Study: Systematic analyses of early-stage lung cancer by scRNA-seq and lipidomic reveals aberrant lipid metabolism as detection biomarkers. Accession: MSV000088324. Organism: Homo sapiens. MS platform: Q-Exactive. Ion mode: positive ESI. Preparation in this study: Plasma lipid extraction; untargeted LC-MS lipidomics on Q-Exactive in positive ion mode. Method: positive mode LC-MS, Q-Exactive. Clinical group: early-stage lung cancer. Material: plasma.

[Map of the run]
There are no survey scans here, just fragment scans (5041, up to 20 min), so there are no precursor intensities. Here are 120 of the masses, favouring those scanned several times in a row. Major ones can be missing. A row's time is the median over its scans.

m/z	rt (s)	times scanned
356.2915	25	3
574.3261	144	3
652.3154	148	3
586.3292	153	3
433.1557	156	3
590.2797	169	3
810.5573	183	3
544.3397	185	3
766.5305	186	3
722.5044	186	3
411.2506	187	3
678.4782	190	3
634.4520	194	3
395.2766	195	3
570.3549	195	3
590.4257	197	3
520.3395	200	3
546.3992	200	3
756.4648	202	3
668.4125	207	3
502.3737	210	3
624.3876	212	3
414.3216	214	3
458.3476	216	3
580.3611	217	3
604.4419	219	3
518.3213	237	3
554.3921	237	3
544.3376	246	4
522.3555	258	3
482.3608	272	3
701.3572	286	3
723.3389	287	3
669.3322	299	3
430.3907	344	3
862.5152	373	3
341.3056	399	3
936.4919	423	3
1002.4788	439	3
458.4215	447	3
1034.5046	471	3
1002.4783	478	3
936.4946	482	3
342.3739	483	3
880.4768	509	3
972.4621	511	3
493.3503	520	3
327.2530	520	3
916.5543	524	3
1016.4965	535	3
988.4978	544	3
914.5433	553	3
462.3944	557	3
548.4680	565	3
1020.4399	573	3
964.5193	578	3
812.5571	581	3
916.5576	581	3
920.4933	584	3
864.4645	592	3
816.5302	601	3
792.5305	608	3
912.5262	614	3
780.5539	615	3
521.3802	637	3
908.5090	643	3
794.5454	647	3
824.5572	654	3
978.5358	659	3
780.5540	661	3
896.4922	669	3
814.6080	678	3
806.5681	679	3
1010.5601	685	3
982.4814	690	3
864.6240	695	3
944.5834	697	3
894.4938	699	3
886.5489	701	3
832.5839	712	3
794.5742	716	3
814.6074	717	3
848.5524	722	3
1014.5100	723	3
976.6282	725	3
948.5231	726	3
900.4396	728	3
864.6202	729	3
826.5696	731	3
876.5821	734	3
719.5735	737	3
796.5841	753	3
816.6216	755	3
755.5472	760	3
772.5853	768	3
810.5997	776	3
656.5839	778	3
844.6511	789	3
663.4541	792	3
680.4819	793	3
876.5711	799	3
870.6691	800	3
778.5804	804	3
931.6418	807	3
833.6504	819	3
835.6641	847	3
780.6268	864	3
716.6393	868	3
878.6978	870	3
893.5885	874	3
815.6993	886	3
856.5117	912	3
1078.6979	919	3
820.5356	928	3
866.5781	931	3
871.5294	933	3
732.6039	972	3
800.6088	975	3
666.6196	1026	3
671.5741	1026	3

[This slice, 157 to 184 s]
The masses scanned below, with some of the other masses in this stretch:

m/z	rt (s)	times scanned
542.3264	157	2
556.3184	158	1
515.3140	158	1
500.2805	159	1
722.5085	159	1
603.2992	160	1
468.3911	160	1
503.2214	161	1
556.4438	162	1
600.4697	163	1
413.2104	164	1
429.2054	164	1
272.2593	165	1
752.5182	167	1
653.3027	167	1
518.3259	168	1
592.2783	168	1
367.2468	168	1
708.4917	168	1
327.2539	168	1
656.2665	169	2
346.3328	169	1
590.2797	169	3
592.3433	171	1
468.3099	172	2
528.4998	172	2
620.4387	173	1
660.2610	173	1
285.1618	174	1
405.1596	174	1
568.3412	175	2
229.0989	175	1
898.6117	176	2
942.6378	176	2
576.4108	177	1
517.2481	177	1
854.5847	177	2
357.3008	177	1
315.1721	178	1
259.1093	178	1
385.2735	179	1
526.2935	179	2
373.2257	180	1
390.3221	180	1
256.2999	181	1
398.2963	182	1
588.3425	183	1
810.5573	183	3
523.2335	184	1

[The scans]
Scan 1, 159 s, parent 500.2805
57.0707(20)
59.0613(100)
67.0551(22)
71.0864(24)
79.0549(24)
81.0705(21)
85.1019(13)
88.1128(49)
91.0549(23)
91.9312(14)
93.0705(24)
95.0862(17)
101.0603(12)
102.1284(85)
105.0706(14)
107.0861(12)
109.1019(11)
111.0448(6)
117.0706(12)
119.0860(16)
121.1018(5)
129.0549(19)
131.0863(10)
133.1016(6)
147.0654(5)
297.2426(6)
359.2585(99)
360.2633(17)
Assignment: Best ion formula, uncertain: C25H43NO7P+.
Peak assignments: 359.2585 C23H35O3+; 297.2426 C18H33O3+; 147.0654 C6H11O4+; 133.1016 C10H13+; 131.0863 C10H11+; 129.0549 C6H9O3+; 121.1018 C9H13+; 119.0860 C9H11+; 117.0706 C9H9+; 111.0448 C6H7O2+; 109.1019 C8H13+; 107.0861 C8H11+; 105.0706 C8H9+; 102.1284 C6H16N+; 101.0603 C5H9O2+; 95.0862 C7H11+; 93.0705 C7H9+; 91.0549 C7H7+; 88.1128 C5H14N+; 85.1019 C6H13+; 81.0705 C6H9+; 79.0549 C6H7+; 71.0864 C5H11+; 67.0551 C5H7+; 57.0707 C4H9+

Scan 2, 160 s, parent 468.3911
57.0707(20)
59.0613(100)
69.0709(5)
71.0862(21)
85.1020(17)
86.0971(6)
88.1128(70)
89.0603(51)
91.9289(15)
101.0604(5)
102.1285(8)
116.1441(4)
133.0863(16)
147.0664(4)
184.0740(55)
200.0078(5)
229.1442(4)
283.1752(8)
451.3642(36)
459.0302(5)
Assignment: Fragments with one fitting formula: 102.1285 C6H16N+, 89.0603 C4H9O2+, 88.1128 C5H14N+, 86.0971 C5H12N+, 85.1020 C6H13+, 71.0862 C5H11+, 59.0613 C2H7N2+, 57.0707 C4H9+.

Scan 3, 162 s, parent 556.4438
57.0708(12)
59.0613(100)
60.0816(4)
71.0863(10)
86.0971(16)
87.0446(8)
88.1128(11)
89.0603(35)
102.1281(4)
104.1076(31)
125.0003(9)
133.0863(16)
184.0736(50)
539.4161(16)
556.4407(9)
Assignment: Fragments with one fitting formula: 104.1076 C5H14NO+, 89.0603 C4H9O2+, 88.1128 C5H14N+, 87.0446 C4H7O2+, 86.0971 C5H12N+, 71.0863 C5H11+, 59.0613 C2H7N2+, 57.0708 C4H9+.

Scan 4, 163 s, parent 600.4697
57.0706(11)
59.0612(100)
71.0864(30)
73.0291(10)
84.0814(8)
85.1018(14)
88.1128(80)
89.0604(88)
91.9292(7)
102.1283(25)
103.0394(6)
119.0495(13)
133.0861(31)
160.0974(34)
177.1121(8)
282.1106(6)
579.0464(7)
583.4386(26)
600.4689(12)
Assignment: Best ion formula, uncertain: C30H66NO10+. Class: Organooxygen compounds.
Peak assignments: 600.4689 precursor; 177.1121 C8H17O4+; 160.0974 C7H14NO3+; 133.0861 C6H13O3+; 119.0495 C8H7O+; 103.0394 C4H7O3+; 89.0604 C4H9O2+; 85.1018 C6H13+; 73.0291 C3H5O2+; 71.0864 C5H11+; 57.0706 C4H9+

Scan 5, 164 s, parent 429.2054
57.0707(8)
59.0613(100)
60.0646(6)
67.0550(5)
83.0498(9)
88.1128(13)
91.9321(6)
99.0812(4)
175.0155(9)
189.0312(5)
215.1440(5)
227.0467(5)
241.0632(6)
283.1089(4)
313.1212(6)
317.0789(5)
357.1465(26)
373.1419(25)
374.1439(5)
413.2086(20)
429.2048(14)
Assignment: Fragments with one fitting formula: 88.1128 C5H14N+, 67.0550 C5H7+, 59.0613 C2H7N2+, 57.0707 C4H9+. Formula candidates: C19H30N6NaO2S+ 0.13.

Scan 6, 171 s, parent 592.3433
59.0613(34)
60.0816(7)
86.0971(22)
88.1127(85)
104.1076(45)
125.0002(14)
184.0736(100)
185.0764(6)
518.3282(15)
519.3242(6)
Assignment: Fragments with one fitting formula: 104.1076 C5H14NO+, 88.1127 C5H14N+, 86.0971 C5H12N+, 60.0816 C3H10N+, 59.0613 C2H7N2+.

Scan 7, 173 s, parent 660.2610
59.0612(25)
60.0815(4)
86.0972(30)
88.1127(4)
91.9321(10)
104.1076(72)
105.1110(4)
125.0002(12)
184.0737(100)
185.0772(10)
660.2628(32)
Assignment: Fragments with one fitting formula: 104.1076 C5H14NO+, 86.0972 C5H12N+, 59.0612 C2H7N2+.

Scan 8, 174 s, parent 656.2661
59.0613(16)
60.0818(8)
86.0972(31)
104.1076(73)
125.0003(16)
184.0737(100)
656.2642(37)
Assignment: Fragments with one fitting formula: 104.1076 C5H14NO+, 86.0972 C5H12N+, 60.0818 C3H10N+, 59.0613 C2H7N2+.

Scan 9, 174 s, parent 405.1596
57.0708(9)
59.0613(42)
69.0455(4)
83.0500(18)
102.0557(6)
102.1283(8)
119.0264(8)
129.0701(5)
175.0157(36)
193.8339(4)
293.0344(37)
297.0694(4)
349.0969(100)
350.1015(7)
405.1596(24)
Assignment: Mass differences fit C4H8 to 349.0969. Fragments with one fitting formula: 129.0701 C10H9+, 102.1283 C6H16N+, 102.0557 C4H8NO2+, 59.0613 C2H7N2+, 57.0708 C4H9+.

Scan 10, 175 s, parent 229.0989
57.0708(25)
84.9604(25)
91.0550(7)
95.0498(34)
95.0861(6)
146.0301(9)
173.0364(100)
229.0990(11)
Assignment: C11H18O3P+; most likely C11H17O3P as [M+H]+. No structure assigned. Class: Benzene and substituted derivatives.
Candidates for C11H17O3P [M+H]+, with the chance of each: 0.10 (4-tert-butylphenoxy)-methylphosphinic acid, CC(C)(C)c1ccc(OP(C)(=O)O)cc1; 0.05 [butoxy(methyl)phosphoryl]oxybenzene, CCCCOP(C)(=O)Oc1ccccc1; 0.85 other
Peak assignments: 229.0990 precursor; 173.0364 C7H10O3P+; 95.0861 C7H11+; 91.0550 C7H7+; 57.0708 C4H9+

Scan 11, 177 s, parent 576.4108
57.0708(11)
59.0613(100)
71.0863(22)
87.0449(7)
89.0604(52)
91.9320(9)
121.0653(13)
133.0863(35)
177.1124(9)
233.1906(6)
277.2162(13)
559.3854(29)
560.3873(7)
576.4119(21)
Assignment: Ion formula C30H58NO9+; adduct and structure open.
Peak assignments: 576.4119 precursor; 559.3854 C30H55O9+; 277.2162 C18H29O2+; 233.1906 C16H25O+; 177.1124 C8H17O4+; 133.0863 C6H13O3+; 121.0653 C8H9O+; 89.0604 C4H9O2+; 87.0449 C4H7O2+; 71.0863 C5H11+; 57.0708 C4H9+

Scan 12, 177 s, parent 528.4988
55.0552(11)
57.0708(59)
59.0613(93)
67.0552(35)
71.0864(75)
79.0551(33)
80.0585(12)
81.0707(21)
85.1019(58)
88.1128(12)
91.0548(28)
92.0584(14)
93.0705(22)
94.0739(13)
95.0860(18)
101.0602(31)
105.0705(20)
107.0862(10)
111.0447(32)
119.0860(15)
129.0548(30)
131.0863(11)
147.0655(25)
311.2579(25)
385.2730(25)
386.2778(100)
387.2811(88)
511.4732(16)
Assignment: C32H66NO4+; most likely C32H62O4 as [M+NH4]+. No structure assigned. Class: Fatty Acyls.
Candidates for C32H62O4 [M+NH4]+, with the chance of each: 0.14 bis(11-methyldodecyl) hexanedioate, CC(C)CCCCCCCCCCOC(=O)CCCCC(=O)OCCCCCCCCCCC(C)C; 0.11 ditridecyl hexanedioate, CCCCCCCCCCCCCOC(=O)CCCCC(=O)OCCCCCCCCCCCCC; 0.75 other
Peak assignments: 511.4732 C32H63O4+; 147.0655 C6H11O4+; 131.0863 C10H11+; 129.0548 C6H9O3+; 119.0860 C9H11+; 111.0447 C6H7O2+; 107.0862 C8H11+; 105.0705 C8H9+; 101.0602 C5H9O2+; 95.0860 C7H11+; 93.0705 C7H9+; 91.0548 C7H7+; 85.1019 C6H13+; 81.0707 C6H9+; 79.0551 C6H7+; 71.0864 C5H11+; 67.0552 C5H7+; 57.0708 C4H9+; 55.0552 C4H7+

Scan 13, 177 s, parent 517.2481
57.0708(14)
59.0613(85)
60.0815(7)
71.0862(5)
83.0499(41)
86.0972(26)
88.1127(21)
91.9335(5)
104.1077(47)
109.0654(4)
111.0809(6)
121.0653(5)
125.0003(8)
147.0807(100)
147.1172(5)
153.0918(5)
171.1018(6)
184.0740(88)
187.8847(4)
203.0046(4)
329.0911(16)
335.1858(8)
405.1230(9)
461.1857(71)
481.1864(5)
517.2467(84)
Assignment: Mass differences fit C4H8 to 461.1857. Fragments with one fitting formula: 104.1077 C5H14NO+, 88.1127 C5H14N+, 86.0972 C5H12N+, 60.0815 C3H10N+, 59.0613 C2H7N2+, 57.0708 C4H9+.

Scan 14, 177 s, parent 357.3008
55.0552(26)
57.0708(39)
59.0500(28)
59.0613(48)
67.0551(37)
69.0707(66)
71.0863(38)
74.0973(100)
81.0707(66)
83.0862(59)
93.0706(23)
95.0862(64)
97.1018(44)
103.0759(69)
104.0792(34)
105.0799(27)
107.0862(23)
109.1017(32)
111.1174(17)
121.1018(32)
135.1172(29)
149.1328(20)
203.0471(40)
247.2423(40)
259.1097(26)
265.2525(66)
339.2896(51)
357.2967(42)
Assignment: Ion formula C21H41O4+; adduct and structure open. Class: Glycerolipids.
Peak assignments: 339.2896 C21H39O3+; 265.2525 C18H33O+; 247.2423 C18H31+; 149.1328 C11H17+; 135.1172 C10H15+; 121.1018 C9H13+; 111.1174 C8H15+; 109.1017 C8H13+; 107.0862 C8H11+; 103.0759 C5H11O2+; 97.1018 C7H13+; 95.0862 C7H11+; 93.0706 C7H9+; 83.0862 C6H11+; 81.0707 C6H9+; 71.0863 C5H11+; 69.0707 C5H9+; 67.0551 C5H7+; 59.0500 C3H7O+; 57.0708 C4H9+; 55.0552 C4H7+

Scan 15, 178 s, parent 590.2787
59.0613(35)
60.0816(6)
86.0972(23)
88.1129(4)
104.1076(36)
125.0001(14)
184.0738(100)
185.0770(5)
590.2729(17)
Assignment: Fragments with one fitting formula: 104.1076 C5H14NO+, 86.0972 C5H12N+, 60.0816 C3H10N+, 59.0613 C2H7N2+.

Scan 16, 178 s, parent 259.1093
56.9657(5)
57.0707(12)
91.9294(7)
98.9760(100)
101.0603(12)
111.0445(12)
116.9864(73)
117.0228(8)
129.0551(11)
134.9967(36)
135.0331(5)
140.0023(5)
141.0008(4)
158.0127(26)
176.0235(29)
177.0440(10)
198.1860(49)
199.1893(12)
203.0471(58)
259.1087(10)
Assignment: Best ion formula, uncertain: C12H20O4P+. Much of the strong signal is not assigned to this ion.

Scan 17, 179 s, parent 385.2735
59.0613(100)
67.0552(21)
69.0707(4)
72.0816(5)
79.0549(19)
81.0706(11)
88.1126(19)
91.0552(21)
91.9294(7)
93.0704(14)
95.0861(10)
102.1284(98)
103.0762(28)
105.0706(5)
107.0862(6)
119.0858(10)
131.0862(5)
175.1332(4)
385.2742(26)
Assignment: Best ion formula, uncertain: C25H37O3+. The call may need more than this one scan. Much of the strong signal is not assigned to this ion.

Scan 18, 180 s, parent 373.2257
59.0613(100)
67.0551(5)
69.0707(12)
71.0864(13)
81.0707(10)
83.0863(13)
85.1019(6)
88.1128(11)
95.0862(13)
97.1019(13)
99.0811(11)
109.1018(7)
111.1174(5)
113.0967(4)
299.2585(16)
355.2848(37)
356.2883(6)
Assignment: Fragments with one fitting formula: 109.1018 C8H13+, 97.1019 C7H13+, 95.0862 C7H11+, 88.1128 C5H14N+, 85.1019 C6H13+, 83.0863 C6H11+, 81.0707 C6H9+, 71.0864 C5H11+, 69.0707 C5H9+, 67.0551 C5H7+, 59.0613 C2H7N2+.

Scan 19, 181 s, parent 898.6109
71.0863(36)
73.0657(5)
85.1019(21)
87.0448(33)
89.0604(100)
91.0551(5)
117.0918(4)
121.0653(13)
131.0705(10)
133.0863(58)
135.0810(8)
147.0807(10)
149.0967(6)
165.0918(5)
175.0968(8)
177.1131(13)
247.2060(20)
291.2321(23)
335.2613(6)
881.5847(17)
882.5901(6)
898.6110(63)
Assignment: [M+NH4]+ of C45H84O16; a weak lead is CCCCCCCCCc1ccc(OCCOCCOCCOCCOCCOCCOCCOCCOCCOCCOCCOCCOCCOCCOCCO)cc1 or something close to it.
Candidates for C45H84O16 [M+NH4]+, with the chance of each: 0.39 CCCCCCCCCc1ccc(OCCOCCOCCOCCOCCOCCOCCOCCOCCOCCOCCOCCOCCOCCOCCO)cc1; 0.04 CCC(C)CCC(CC)c1ccc(OCCOCCOCCOCCOCCOCCOCCOCCOCCOCCOCCOCCOCCOCCOCCO)cc1; 0.57 other
Peak assignments: 898.6110 precursor; 881.5847 C45H85O16+; 335.2613 C21H35O3+; 291.2321 C19H31O2+; 247.2060 C17H27O+; 177.1131 C8H17O4+; 175.0968 C8H15O4+; 165.0918 C10H13O2+; 149.0967 C10H13O+; 147.0807 C10H11O+; 135.0810 C9H11O+; 133.0863 C6H13O3+; 131.0705 C6H11O3+; 121.0653 C8H9O+; 117.0918 C6H13O2+; 91.0551 C7H7+; 89.0604 C4H9O2+; 87.0448 C4H7O2+; 85.1019 C6H13+; 73.0657 C4H9O+; 71.0863 C5H11+

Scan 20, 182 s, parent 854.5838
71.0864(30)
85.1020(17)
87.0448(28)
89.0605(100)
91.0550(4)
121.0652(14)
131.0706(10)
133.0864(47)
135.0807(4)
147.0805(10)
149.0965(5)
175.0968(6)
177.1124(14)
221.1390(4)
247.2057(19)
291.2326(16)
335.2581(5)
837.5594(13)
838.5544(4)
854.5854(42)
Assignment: [M+NH4]+ of C43H80O15; a weak lead is CCCCCCCCCc1ccc(OCCOCCOCCOCCOCCOCCOCCOCCOCCOCCOCCOCCOCCOCCO)cc1 or something close to it.
Candidates for C43H80O15 [M+NH4]+, with the chance of each: 0.33 CCCCCCCCCc1ccc(OCCOCCOCCOCCOCCOCCOCCOCCOCCOCCOCCOCCOCCOCCO)cc1; 0.06 CCC(C)CCC(CC)c1ccc(OCCOCCOCCOCCOCCOCCOCCOCCOCCOCCOCCOCCOCCOCCO)cc1; 0.04 CCCCCCC(C)(C)c1ccc(OCCOCCOCCOCCOCCOCCOCCOCCOCCOCCOCCOCCOCCOCCO)cc1; 0.57 other
Peak assignments: 854.5854 precursor; 838.5544 C42H80NO15+; 837.5594 C43H81O15+; 335.2581 C21H35O3+; 291.2326 C19H31O2+; 247.2057 C17H27O+; 221.1390 C10H21O5+; 177.1124 C8H17O4+; 175.0968 C8H15O4+; 149.0965 C10H13O+; 147.0805 C10H11O+; 135.0807 C9H11O+; 133.0864 C6H13O3+; 131.0706 C6H11O3+; 121.0652 C8H9O+; 91.0550 C7H7+; 89.0605 C4H9O2+; 87.0448 C4H7O2+; 85.1020 C6H13+; 71.0864 C5H11+

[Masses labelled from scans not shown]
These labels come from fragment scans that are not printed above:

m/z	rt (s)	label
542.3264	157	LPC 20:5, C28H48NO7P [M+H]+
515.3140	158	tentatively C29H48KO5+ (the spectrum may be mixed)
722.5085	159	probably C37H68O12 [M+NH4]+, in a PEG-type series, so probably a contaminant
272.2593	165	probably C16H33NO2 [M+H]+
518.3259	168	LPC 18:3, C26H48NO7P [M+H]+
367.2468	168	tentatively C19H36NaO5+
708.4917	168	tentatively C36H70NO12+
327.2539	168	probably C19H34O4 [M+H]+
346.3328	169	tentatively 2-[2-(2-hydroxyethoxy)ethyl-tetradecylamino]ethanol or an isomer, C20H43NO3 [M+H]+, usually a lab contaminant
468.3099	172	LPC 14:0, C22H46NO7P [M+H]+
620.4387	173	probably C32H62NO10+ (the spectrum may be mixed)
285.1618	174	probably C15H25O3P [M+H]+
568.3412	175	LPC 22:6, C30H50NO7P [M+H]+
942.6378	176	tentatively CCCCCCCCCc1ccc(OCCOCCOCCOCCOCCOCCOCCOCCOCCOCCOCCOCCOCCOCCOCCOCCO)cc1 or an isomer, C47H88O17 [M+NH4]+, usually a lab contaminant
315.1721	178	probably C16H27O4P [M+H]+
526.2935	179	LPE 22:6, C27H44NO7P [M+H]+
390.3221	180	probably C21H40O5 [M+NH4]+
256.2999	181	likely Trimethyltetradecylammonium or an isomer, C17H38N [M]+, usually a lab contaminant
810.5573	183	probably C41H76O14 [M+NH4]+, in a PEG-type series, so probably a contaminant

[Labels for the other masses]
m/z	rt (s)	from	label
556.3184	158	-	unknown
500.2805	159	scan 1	tentatively C25H43NO7P+
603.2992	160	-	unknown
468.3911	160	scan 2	unknown
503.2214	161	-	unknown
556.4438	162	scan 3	unknown
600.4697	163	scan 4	tentatively C30H66NO10+
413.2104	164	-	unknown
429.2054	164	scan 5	unknown
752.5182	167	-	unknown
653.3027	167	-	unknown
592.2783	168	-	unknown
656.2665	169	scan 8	unknown
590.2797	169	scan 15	unknown
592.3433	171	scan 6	unknown
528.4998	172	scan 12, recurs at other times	probably C32H62O4 [M+NH4]+ (perhaps background, or a peak's tail)
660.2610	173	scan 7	unknown
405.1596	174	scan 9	unknown
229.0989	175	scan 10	probably C11H17O3P [M+H]+
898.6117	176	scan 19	tentatively CCCCCCCCCc1ccc(OCCOCCOCCOCCOCCOCCOCCOCCOCCOCCOCCOCCOCCOCCOCCO)cc1 or an isomer, C45H84O16 [M+NH4]+, usually a lab contaminant
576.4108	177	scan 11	C30H58NO9+
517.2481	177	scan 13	unknown
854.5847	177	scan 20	tentatively CCCCCCCCCc1ccc(OCCOCCOCCOCCOCCOCCOCCOCCOCCOCCOCCOCCOCCOCCO)cc1 or an isomer, C43H80O15 [M+NH4]+, usually a lab contaminant
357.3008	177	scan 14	C21H41O4+
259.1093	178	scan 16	tentatively C12H20O4P+ (the spectrum may be mixed)
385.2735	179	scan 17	tentatively C25H37O3+ (the spectrum may be mixed)
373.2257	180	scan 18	unknown
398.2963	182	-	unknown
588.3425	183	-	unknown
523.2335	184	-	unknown